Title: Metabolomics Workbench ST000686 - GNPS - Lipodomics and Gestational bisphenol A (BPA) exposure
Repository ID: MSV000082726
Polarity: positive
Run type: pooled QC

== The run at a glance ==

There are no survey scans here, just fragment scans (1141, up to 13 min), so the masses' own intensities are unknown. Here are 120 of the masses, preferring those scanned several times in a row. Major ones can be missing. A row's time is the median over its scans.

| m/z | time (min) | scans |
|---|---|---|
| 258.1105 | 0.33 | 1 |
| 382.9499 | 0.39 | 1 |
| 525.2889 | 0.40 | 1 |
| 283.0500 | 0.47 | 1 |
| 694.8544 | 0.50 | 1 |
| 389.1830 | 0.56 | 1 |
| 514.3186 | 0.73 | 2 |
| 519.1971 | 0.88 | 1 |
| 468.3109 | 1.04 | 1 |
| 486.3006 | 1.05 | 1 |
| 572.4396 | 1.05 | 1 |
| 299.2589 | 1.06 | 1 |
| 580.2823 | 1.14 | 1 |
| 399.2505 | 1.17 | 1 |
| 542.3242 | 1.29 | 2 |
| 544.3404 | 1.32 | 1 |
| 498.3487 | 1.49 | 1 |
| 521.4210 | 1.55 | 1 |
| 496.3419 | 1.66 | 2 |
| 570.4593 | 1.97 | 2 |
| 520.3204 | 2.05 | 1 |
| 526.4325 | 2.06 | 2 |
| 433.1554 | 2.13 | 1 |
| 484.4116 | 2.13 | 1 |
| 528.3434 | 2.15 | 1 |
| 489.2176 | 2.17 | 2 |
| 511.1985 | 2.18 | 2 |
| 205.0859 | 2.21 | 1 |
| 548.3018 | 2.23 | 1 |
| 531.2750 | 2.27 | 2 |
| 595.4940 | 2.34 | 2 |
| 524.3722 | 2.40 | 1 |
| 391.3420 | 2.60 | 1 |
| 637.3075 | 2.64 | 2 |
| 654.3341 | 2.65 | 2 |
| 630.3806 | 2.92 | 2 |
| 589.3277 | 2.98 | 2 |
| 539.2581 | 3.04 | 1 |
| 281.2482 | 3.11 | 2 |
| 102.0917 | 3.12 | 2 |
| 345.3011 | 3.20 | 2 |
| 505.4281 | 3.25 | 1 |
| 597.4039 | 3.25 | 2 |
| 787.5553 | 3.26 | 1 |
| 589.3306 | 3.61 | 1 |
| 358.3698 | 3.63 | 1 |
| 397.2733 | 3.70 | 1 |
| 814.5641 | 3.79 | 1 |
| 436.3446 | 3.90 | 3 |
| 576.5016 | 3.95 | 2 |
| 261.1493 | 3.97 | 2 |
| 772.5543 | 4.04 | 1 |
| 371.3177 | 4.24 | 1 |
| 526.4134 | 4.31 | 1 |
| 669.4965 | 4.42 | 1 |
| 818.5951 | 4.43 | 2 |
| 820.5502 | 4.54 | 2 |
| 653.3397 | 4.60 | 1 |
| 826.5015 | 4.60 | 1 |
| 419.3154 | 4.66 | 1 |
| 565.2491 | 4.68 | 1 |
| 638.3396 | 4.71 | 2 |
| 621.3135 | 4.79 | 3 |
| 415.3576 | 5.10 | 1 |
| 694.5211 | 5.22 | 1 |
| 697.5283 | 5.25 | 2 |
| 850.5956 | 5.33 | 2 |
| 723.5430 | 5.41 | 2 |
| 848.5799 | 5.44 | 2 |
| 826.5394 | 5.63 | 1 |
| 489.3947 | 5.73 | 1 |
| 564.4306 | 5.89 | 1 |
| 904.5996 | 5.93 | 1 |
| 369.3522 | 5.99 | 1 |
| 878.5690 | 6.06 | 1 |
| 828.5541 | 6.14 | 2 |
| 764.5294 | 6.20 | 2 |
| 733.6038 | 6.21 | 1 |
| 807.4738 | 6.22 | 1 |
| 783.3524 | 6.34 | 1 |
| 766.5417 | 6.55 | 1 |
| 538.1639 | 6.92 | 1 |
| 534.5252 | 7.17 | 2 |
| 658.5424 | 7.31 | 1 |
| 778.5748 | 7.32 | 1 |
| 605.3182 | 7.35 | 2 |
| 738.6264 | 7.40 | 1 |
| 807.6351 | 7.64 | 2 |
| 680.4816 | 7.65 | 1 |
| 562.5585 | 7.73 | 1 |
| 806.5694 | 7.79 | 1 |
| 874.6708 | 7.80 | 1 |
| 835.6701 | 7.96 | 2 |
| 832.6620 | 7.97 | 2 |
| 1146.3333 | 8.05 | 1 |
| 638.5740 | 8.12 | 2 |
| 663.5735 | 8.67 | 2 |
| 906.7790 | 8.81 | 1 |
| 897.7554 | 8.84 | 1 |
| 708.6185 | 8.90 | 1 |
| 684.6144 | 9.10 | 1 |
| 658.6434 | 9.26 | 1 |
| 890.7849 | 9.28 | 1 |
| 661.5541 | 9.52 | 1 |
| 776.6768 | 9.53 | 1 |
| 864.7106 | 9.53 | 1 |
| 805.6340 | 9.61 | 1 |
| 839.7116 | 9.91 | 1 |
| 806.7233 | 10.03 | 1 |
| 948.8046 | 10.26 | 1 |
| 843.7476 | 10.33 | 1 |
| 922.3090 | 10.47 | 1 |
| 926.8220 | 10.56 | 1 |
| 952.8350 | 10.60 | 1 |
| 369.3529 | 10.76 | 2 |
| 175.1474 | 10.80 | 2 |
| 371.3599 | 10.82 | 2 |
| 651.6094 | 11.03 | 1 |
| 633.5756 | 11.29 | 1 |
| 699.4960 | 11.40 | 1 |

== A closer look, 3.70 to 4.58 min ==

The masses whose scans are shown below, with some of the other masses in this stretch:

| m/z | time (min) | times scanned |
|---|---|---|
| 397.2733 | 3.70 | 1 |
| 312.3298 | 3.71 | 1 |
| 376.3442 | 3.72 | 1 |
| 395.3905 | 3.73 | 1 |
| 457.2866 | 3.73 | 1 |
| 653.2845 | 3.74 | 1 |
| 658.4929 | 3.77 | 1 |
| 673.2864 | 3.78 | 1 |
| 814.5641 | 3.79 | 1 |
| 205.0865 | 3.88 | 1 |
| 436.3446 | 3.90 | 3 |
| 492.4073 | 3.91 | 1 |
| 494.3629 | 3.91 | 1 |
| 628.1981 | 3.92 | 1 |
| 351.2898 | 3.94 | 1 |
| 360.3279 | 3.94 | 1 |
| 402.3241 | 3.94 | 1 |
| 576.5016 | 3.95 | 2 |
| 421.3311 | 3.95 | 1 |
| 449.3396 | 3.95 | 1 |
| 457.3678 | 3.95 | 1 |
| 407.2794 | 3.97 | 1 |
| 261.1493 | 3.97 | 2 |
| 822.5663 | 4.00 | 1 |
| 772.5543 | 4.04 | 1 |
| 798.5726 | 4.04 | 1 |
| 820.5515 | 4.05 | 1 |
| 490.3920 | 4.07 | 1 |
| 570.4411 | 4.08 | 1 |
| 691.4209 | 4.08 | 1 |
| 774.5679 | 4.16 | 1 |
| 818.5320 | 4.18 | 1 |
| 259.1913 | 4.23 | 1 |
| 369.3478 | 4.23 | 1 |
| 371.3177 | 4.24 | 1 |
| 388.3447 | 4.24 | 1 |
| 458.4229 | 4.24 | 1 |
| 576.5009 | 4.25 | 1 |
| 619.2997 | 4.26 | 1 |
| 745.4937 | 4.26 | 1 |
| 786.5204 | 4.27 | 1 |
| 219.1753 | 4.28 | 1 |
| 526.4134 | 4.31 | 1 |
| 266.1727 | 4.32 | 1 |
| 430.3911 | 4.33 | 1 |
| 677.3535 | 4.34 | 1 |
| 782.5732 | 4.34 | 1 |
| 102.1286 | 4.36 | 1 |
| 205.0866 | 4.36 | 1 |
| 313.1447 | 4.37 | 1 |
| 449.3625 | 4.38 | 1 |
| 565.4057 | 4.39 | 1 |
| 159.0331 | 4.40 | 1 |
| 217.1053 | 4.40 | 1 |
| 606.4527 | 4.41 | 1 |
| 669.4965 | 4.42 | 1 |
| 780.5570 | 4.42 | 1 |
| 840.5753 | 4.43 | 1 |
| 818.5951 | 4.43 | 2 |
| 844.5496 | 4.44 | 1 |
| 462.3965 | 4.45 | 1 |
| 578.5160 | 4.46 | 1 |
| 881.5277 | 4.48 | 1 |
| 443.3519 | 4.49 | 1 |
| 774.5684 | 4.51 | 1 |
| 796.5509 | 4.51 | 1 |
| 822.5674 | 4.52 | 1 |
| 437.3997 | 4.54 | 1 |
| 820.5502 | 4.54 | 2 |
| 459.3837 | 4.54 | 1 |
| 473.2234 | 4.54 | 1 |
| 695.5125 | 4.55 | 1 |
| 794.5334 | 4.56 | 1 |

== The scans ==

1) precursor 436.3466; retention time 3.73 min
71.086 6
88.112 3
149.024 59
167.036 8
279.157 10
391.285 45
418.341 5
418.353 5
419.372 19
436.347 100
Low-mass fragments fit 88.112 C5H14N+, 71.086 C5H11+.

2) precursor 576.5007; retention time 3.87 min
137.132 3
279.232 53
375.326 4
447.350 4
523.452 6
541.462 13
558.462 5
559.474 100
C36H66NO4+; most likely C36H62O4 as [M+NH4]+. No structure assigned. Likely class: Fatty Acyls.
Peak assignments:
  559.474: C36H63O4+ loss of NH3
  541.462: C36H61O3+ loss of H2O + NH3
  523.452: C36H59O2+ loss of 2 H2O + NH3
  375.326: C25H43O2+
  279.232: C18H31O2+

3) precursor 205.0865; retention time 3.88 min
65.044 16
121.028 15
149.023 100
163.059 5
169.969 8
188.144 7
[M+H-H2O]+ of C12H14O4; probably Monobutyl phthalate, CCCCOC(=O)c1ccccc1C(=O)O or a near isomer. Likely class: Benzene and substituted derivatives.
Peak assignments:
  149.023: C8H5O3+ loss of C4H8
  121.028: C7H5O2+ loss of C5H8O
Ranked candidates for C12H14O4 [M+H-H2O]+:
  Monobutyl phthalate, CCCCOC(=O)c1ccccc1C(=O)O: 38%
  not listed: 62%

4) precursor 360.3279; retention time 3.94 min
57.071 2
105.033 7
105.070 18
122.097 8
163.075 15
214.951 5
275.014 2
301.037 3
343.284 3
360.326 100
Tentatively C16 0 N-Acyl 2-phenylethylamine, CCCCCCCCCCCCCCCC(=O)NCCc1ccccc1 or a related isomer (C24H41NO, [M+H]+).
Peak assignments:
  360.326: C24H42NO+ (precursor)
  122.097: C8H12N+
  105.070: C8H9+
  105.033: C7H5O+
  57.071: C4H9+

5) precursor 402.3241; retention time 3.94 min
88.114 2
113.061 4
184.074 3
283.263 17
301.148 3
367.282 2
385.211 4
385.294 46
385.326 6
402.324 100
Tentative composition C22H44NO5+.
Peak assignments:
  402.324: C22H44NO5+ (precursor)
  385.294: C22H41O5+ loss of NH3
  367.282: C22H39O4+ loss of H2O + NH3
  283.263: C18H35O2+
  113.061: C6H9O2+

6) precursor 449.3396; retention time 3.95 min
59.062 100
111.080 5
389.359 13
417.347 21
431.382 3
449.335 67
Tentative composition C29H46NaO2+. Another ion of the same compound would help confirm this.

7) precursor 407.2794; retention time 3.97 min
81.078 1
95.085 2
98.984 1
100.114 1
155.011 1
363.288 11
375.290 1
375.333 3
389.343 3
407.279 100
Precursor loses CO2 to 363.288. Ranked ion formulas (unconfirmed): C24H39O5+, score 0.37.

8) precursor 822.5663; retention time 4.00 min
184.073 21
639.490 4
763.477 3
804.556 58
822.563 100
Probably PC 38:6;O, C46H80NO9P, as [M+H]+.
Peak assignments:
  822.563: C46H81NO9P+ (precursor)
  804.556: C46H79NO8P+ loss of H2O
  639.490: C41H68O3P+
  184.073: C5H15NO4P+

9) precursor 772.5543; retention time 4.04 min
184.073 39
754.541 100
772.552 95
A weak lead: PC 34:3;O, C42H78NO9P, [M+H]+. Another ion of the same compound would help confirm this.
Peak assignments:
  772.552: C42H79NO9P+ (precursor)
  754.541: C42H77NO8P+ loss of H2O
  184.073: C5H15NO4P+

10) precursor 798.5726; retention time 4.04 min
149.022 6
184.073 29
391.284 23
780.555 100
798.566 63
C44H81NO9P+; most likely C44H80NO9P as [M+H]+. No structure assigned. Likely class: Glycerophospholipids.
Peak assignments:
  798.566: C44H81NO9P+ (precursor)
  780.555: C44H79NO8P+ loss of H2O
  391.284: C24H39O4+
  184.073: C5H15NO4P+
  149.022: C8H5O3+

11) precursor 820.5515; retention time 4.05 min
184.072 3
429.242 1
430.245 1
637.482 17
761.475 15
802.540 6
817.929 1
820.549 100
Comes out with scan 10, and the two masses fit one molecule, C44H80NO9P, as [M+H]+ there and [M+Na]+ here. The ion is then C44H80NNaO9P+.
Peak assignments:
  820.549: C44H80NNaO9P+ (precursor)
  802.540: C44H78NNaO8P+ loss of H2O
  761.475: C41H71NaO9P+ loss of C3H9N

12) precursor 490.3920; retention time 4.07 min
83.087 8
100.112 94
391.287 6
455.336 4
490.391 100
C30H52NO4+; most likely C30H51NO4 as [M+H]+. No structure assigned.
Peak assignments:
  490.391: C30H52NO4+ (precursor)
  100.112: C6H14N+
  83.087: C6H11+

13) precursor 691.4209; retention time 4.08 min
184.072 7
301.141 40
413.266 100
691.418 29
Tentative composition C40H60NaO8+. A better scan would help confirm this.

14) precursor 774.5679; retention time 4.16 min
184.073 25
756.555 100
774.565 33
Tentative composition C42H81NO9P+.
Peak assignments:
  774.565: C42H81NO9P+ (precursor)
  756.555: C42H79NO8P+ loss of H2O
  184.073: C5H15NO4P+

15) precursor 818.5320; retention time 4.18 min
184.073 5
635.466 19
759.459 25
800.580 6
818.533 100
A weak lead: PC 36:5;O, C44H78NO9P, [M+Na]+. Another ion of the same compound would help confirm this.
Peak assignments:
  818.533: C44H78NNaO9P+ (precursor)
  759.459: C41H69NaO9P+ loss of C3H9N

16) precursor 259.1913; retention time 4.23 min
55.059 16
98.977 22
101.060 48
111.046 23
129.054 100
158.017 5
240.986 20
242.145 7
Tentatively dibutyladipate, CCCCOC(=O)CCCCC(=O)OCCCC or a related isomer (C14H26O4, [M+H]+). Likely class: Fatty Acyls. A better scan would help confirm this.
Peak assignments:
  129.054: C6H9O3+
  101.060: C5H9O2+
Ranked candidates for C14H26O4 [M+H]+:
  dibutyladipate, CCCCOC(=O)CCCCC(=O)OCCCC: 42%
  Diisobutyl adipate, CC(C)COC(=O)CCCCC(=O)OCC(C)C: 8%
  6-octoxy-6-oxohexanoic acid, CCCCCCCCOC(=O)CCCCC(=O)O: 4%
  Mono(2-ethylhexyl) adipate, CCCCC(CC)COC(=O)CCCCC(=O)O: 3%
  not listed: 43%

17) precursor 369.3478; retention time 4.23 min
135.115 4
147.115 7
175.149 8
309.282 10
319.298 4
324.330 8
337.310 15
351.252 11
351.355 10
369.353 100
No annotation.

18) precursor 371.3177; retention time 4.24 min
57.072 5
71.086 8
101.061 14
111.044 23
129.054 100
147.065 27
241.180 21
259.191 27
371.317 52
Ion formula C22H43O4+; adduct and structure open. Likely class: Fatty Acyls.
Peak assignments:
  371.317: C22H43O4+ (precursor)
  259.191: C14H27O4+
  241.180: C14H25O3+
  147.065: C6H11O4+
  129.054: C6H9O3+
  111.044: C6H7O2+
  101.061: C5H9O2+
  71.086: C5H11+

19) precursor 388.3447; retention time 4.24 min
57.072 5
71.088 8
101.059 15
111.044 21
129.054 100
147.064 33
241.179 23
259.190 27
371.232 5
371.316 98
[M+NH4]+ of C22H42O4, probably Di(2-ethylhexyl) adipate, CCCCC(CC)COC(=O)CCCCC(=O)OCC(CC)CCCC. Likely class: Fatty Acyls.
Peak assignments:
  371.316: C22H43O4+ loss of NH3
  259.190: C14H27O4+ from *OC(=O)CCCCC(=O)OCC(CC)CCCC
  147.064: C6H11O4+
  129.054: C6H9O3+
  111.044: C6H7O2+
  101.059: C5H9O2+
Ranked candidates for C22H42O4 [M+NH4]+:
  Di(2-ethylhexyl) adipate, CCCCC(CC)COC(=O)CCCCC(=O)OCC(CC)CCCC: 85%
  Dioctyl adipate, CCCCCCCCOC(=O)CCCCC(=O)OCCCCCCCC: 7%
  not listed: 8%

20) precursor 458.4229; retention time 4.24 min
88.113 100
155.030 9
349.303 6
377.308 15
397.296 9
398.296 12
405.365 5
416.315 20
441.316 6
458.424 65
Low-mass fragments fit 88.113 C5H14N+. Ranked ion formulas (unconfirmed): C27H56NO4+, score 0.12.

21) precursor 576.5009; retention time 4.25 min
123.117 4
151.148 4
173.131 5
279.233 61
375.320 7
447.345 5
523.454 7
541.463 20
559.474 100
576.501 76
C36H66NO4+; most likely C36H62O4 as [M+NH4]+. No structure assigned. Likely class: Fatty Acyls.
Peak assignments:
  576.501: C36H66NO4+ (precursor)
  559.474: C36H63O4+ loss of NH3
  541.463: C36H61O3+ loss of H2O + NH3
  523.454: C36H59O2+ loss of 2 H2O + NH3
  447.345: C28H47O4+
  279.233: C18H31O2+
  151.148: C11H19+
  123.117: C9H15+

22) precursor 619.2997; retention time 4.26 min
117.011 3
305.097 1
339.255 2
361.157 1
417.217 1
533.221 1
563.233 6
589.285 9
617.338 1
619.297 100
Precursor loses CH2O to 589.285, C4H8 to 563.233.

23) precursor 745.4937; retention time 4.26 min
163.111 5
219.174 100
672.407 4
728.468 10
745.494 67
[M+NH4]+ of C44H61N3O6; best candidate, uncertain: CC(C)(C)c1cc(Cn2c(=O)n(Cc3cc(C(C)(C)C)c(O)c(C(C)(C)C)c3)c(=O)n(Cc3cc(C(C)(C)C)c(O)c(C(C)(C)C)c3)c2=O)ccc1O. Likely class: Benzene and substituted derivatives.
Peak assignments:
  745.494: C44H65N4O6+ (precursor)
  728.468: C44H62N3O6+ loss of NH3
  219.174: C15H23O+
  163.111: C11H15O+
Ranked candidates for C44H61N3O6 [M+NH4]+:
  CC(C)(C)c1cc(Cn2c(=O)n(Cc3cc(C(C)(C)C)c(O)c(C(C)(C)C)c3)c(=O)n(Cc3cc(C(C)(C)C)c(O)c(C(C)(C)C)c3)c2=O)ccc1O: 67%
  not listed: 33%

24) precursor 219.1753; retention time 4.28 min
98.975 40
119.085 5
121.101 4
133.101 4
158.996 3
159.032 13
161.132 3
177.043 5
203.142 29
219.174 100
Ion formula C15H23O+; adduct and structure open.

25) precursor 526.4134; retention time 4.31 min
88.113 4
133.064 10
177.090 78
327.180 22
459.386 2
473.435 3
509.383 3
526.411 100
Ranked ion formulas (unconfirmed): C30H56NO6+, score 0.68. If C30H56NO6+: peaks explained: 327.180 C17H27O6+, 177.090 C11H13O2+, 133.064 C9H9O+.

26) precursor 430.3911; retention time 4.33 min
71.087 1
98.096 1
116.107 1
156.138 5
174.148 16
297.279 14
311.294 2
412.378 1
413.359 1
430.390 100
C25H52NO4+; most likely C25H51NO4 as [M+H]+. No structure assigned. Likely class: Fatty Acyls.
Peak assignments:
  430.390: C25H52NO4+ (precursor)
  412.378: C25H50NO3+ loss of H2O
  311.294: C20H39O2+
  297.279: C19H37O2+
  174.148: C9H20NO2+
  156.138: C9H18NO+
  98.096: C6H12N+
Ranked candidates for C25H51NO4 [M+H]+:
  CCCCCCCCCCCCCCCC(=O)OC(C)CN(CC(C)O)CC(C)O (in silico): 17%
  not listed: 83%

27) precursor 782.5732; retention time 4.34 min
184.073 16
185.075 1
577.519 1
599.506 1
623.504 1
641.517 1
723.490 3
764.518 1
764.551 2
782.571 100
Tentative composition C44H81NO8P+. Likely class: Glycerophospholipids.
Peak assignments:
  782.571: C44H81NO8P+ (precursor)
  723.490: C41H72O8P+ loss of C3H9N
  577.519: C37H69O4+
  184.073: C5H15NO4P+

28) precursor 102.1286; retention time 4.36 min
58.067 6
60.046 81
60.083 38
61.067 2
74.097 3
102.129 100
Tentative composition C6H16N+.

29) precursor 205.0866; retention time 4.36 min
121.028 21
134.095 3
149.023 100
Ion formula C12H13O3+; adduct and structure open.
Peak assignments:
  149.023: C8H5O3+ loss of C4H8
  121.028: C7H5O2+ loss of C5H8O
Ranked candidates for C12H14O4 [M+H-H2O]+:
  Diethyl phthalate, CCOC(=O)c1ccccc1C(=O)OCC: 27%
  not listed: 73%

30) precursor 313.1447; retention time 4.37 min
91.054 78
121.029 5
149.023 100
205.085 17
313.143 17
[M+H]+ of C19H20O4; probably Benzyl butyl phthalate, CCCCOC(=O)c1ccccc1C(=O)OCc1ccccc1 or a near isomer. Likely class: Benzene and substituted derivatives.
Peak assignments:
  313.143: C19H21O4+ (precursor)
  205.085: C12H13O3+
  149.023: C8H5O3+
  121.029: C7H5O2+
  91.054: C7H7+

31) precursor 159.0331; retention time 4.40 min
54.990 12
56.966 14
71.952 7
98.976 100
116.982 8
Reads as inorganic or metal-containing ion.

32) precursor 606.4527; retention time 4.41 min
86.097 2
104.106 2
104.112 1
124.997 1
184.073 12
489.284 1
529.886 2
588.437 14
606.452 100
LPC 24:1, C32H64NO7P, [M+H]+; lysophosphatidylcholine by its class-specific fragments.
Peak assignments:
  606.452: C32H65NO7P+ (precursor)
  588.437: C32H63NO6P+ loss of H2O
  184.073: C5H15NO4P+
  104.106: C5H14NO+
  86.097: C5H12N+

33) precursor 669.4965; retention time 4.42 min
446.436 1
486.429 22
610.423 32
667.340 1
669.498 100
A weak lead: SM 30:1;O2, C35H71N2O6P, [M+Na]+.
Peak assignments:
  669.498: C35H71N2NaO6P+ (precursor)
  610.423: C32H62NNaO6P+ loss of C3H9N

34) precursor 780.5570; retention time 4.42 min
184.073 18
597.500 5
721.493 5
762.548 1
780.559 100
C44H79NO8P+; most likely C44H78NO8P as [M+H]+. No structure assigned. Likely class: Glycerophospholipids.
Peak assignments:
  780.559: C44H79NO8P+ (precursor)
  762.548: C44H77NO7P+ loss of H2O
  184.073: C5H15NO4P+

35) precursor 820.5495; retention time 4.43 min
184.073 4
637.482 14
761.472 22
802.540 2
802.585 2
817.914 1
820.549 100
C44H80NNaO9P+; most likely C44H80NO9P as [M+Na]+. No structure assigned. Likely class: Glycerophospholipids.
Peak assignments:
  820.549: C44H80NNaO9P+ (precursor)
  802.540: C44H78NNaO8P+ loss of H2O
  761.472: C41H71NaO9P+ loss of C3H9N

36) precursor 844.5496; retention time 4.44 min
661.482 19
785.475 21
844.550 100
Probably PC 38:6;O, C46H80NO9P, as [M+Na]+.
Peak assignments:
  844.550: C46H80NNaO9P+ (precursor)
  785.475: C43H71NaO9P+ loss of C3H9N

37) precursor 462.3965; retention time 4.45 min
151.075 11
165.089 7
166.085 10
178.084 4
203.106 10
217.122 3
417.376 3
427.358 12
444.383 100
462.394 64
Tentative composition C29H52NO3+.
Peak assignments:
  462.394: C29H52NO3+ (precursor)
  444.383: C29H50NO2+ loss of H2O
  427.358: C29H47O2+ loss of H2O + NH3
  203.106: C13H15O2+
  151.075: C9H11O2+

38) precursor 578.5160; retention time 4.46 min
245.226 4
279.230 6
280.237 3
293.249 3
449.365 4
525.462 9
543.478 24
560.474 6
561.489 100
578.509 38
C36H68NO4+; most likely C36H64O4 as [M+NH4]+. No structure assigned. Likely class: Fatty Acyls.
Peak assignments:
  578.509: C36H68NO4+ (precursor)
  561.489: C36H65O4+ loss of NH3
  543.478: C36H63O3+ loss of H2O + NH3
  449.365: C28H49O4+
  279.230: C18H31O2+
  245.226: C18H29+

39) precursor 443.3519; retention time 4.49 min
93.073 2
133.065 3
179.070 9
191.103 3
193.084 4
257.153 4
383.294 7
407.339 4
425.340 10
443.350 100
Tentative composition C29H47O3+.
Peak assignments:
  443.350: C29H47O3+ (precursor)
  425.340: C29H45O2+ loss of H2O
  383.294: C26H39O2+ loss of C3H8O
  257.153: C17H21O2+
  179.070: C10H11O3+
  133.065: C9H9O+

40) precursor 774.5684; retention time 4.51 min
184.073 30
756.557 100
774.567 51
Probably PC 34:2;O, C42H80NO9P, as [M+H]+.
Peak assignments:
  774.567: C42H81NO9P+ (precursor)
  756.557: C42H79NO8P+ loss of H2O
  184.073: C5H15NO4P+

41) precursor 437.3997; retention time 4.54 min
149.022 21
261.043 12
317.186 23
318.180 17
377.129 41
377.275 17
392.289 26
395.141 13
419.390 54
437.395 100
Tentative composition C28H53O3+.

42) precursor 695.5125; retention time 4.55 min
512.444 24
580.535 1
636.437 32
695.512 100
C37H73N2NaO6P+; most likely C37H73N2O6P as [M+Na]+. No structure assigned. Likely class: Sphingolipids.
Peak assignments:
  695.512: C37H73N2NaO6P+ (precursor)
  636.437: C34H64NNaO6P+ loss of C3H9N

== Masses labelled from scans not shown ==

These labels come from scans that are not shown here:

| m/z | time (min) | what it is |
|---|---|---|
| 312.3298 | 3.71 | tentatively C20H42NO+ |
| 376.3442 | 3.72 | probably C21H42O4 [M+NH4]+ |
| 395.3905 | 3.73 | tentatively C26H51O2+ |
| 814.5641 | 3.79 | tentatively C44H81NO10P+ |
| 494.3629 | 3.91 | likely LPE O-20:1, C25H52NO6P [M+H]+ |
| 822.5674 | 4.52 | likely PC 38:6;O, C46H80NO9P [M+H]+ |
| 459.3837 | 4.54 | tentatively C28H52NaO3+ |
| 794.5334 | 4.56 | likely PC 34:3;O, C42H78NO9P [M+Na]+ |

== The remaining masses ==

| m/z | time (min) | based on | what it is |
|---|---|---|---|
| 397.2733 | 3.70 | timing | probably [M+K]+ of the molecule that gives 376.3442 (C21H42O4) |
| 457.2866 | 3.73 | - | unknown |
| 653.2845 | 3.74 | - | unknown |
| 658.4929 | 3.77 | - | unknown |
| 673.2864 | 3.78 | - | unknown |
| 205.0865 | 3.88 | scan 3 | likely Monobutyl phthalate or an isomer, C12H14O4 [M+H-H2O]+, usually a lab contaminant |
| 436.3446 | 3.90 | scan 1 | unknown |
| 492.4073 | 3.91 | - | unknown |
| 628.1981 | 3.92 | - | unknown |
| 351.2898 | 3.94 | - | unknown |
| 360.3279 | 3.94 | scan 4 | tentatively C16 0 N-Acyl 2-phenylethylamine or an isomer, C24H41NO [M+H]+ |
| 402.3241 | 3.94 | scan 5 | tentatively C22H44NO5+ |
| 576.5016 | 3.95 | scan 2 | probably C36H62O4 [M+NH4]+ |
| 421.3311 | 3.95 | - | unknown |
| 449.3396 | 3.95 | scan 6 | tentatively C29H46NaO2+ |
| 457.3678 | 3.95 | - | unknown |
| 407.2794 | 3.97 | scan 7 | unknown |
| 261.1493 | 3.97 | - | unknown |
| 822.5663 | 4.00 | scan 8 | likely PC 38:6;O, C46H80NO9P [M+H]+ |
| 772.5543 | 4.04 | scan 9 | tentatively PC 34:3;O, C42H78NO9P [M+H]+ |
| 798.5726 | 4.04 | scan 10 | probably C44H80NO9P [M+H]+ |
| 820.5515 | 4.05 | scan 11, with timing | probably [M+Na]+ of the molecule that gives 798.5726 (C44H80NO9P) |
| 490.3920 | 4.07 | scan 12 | probably C30H51NO4 [M+H]+ |
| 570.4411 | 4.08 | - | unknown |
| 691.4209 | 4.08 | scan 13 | tentatively C40H60NaO8+ |
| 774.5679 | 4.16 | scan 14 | tentatively C42H81NO9P+ |
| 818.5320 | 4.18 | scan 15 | tentatively PC 36:5;O, C44H78NO9P [M+Na]+ |
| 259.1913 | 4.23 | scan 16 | tentatively dibutyladipate or an isomer, C14H26O4 [M+H]+, usually a lab contaminant |
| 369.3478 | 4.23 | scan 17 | unknown |
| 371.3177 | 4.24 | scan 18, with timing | probably [M+H]+ of the molecule that gives 388.3447 (likely Di(2-ethylhexyl) adipate), usually a lab contaminant |
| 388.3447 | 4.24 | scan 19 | likely Di(2-ethylhexyl) adipate, C22H42O4 [M+NH4]+, usually a lab contaminant |
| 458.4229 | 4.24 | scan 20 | unknown |
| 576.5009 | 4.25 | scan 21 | probably C36H62O4 [M+NH4]+ |
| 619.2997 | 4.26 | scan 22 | unknown |
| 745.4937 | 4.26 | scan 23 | tentatively CC(C)(C)c1cc(Cn2c(=O)n(Cc3cc(C(C)(C)C)c(O)c(C(C)(C)C)c3)c(=O)n(Cc3cc(C(C)(C)C)c(O)c(C(C)(C)C)c3)c2=O)ccc1O, C44H61N3O6 [M+NH4]+, usually a lab contaminant |
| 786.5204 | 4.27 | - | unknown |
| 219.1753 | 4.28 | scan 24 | probably C15H23O+ |
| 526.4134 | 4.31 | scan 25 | unknown |
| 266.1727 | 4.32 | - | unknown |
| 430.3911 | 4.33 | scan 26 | probably C25H51NO4 [M+H]+ |
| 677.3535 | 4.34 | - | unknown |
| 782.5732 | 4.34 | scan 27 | tentatively C44H81NO8P+ |
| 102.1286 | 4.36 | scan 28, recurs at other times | tentatively C6H16N+ (perhaps background, or a peak's tail) |
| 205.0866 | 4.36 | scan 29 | C12H13O3+ |
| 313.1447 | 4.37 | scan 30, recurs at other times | likely Benzyl butyl phthalate or an isomer, C19H20O4 [M+H]+, usually a lab contaminant (perhaps background, or a peak's tail) |
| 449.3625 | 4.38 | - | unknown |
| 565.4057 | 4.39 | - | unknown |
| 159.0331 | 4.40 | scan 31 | probably an inorganic or metal-containing ion |
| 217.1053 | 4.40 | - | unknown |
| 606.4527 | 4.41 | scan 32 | LPC 24:1, C32H64NO7P [M+H]+ |
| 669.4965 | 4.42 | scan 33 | tentatively SM 30:1;O2, C35H71N2O6P [M+Na]+ |
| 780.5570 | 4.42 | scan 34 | probably C44H78NO8P [M+H]+ |
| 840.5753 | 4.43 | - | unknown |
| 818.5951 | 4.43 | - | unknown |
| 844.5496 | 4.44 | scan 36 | likely PC 38:6;O, C46H80NO9P [M+Na]+ |
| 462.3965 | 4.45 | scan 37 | tentatively C29H52NO3+ |
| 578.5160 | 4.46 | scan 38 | probably C36H64O4 [M+NH4]+ |
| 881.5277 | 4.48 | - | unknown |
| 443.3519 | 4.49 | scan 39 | tentatively C29H47O3+ |
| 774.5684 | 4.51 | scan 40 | likely PC 34:2;O, C42H80NO9P [M+H]+ |
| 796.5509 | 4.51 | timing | probably [M+Na]+ of the molecule that gives 774.5684 (likely PC 34:2;O) |
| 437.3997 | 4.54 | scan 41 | tentatively C28H53O3+ |
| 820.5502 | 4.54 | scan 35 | probably C44H80NO9P [M+Na]+ |
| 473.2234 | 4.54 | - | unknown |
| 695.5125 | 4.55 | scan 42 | probably C37H73N2O6P [M+Na]+ |

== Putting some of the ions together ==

- At 3.72 min, 2 masses probably come from one molecule, C21H42O4: 376.3442 [M+NH4]+ and 397.2733 [M+K]+.
- At 4.04 min, 2 masses probably come from one molecule, C44H80NO9P: 798.5726 [M+H]+ and 820.5515 [M+Na]+.
- At 4.24 min, 2 masses probably come from one molecule, likely Di(2-ethylhexyl) adipate (C22H42O4), usually a lab contaminant: 388.3447 [M+NH4]+ and 371.3177 [M+H]+.
- At 4.51 min, 2 masses probably come from one molecule, likely PC 34:2;O (C42H80NO9P): 774.5684 [M+H]+ and 796.5509 [M+Na]+.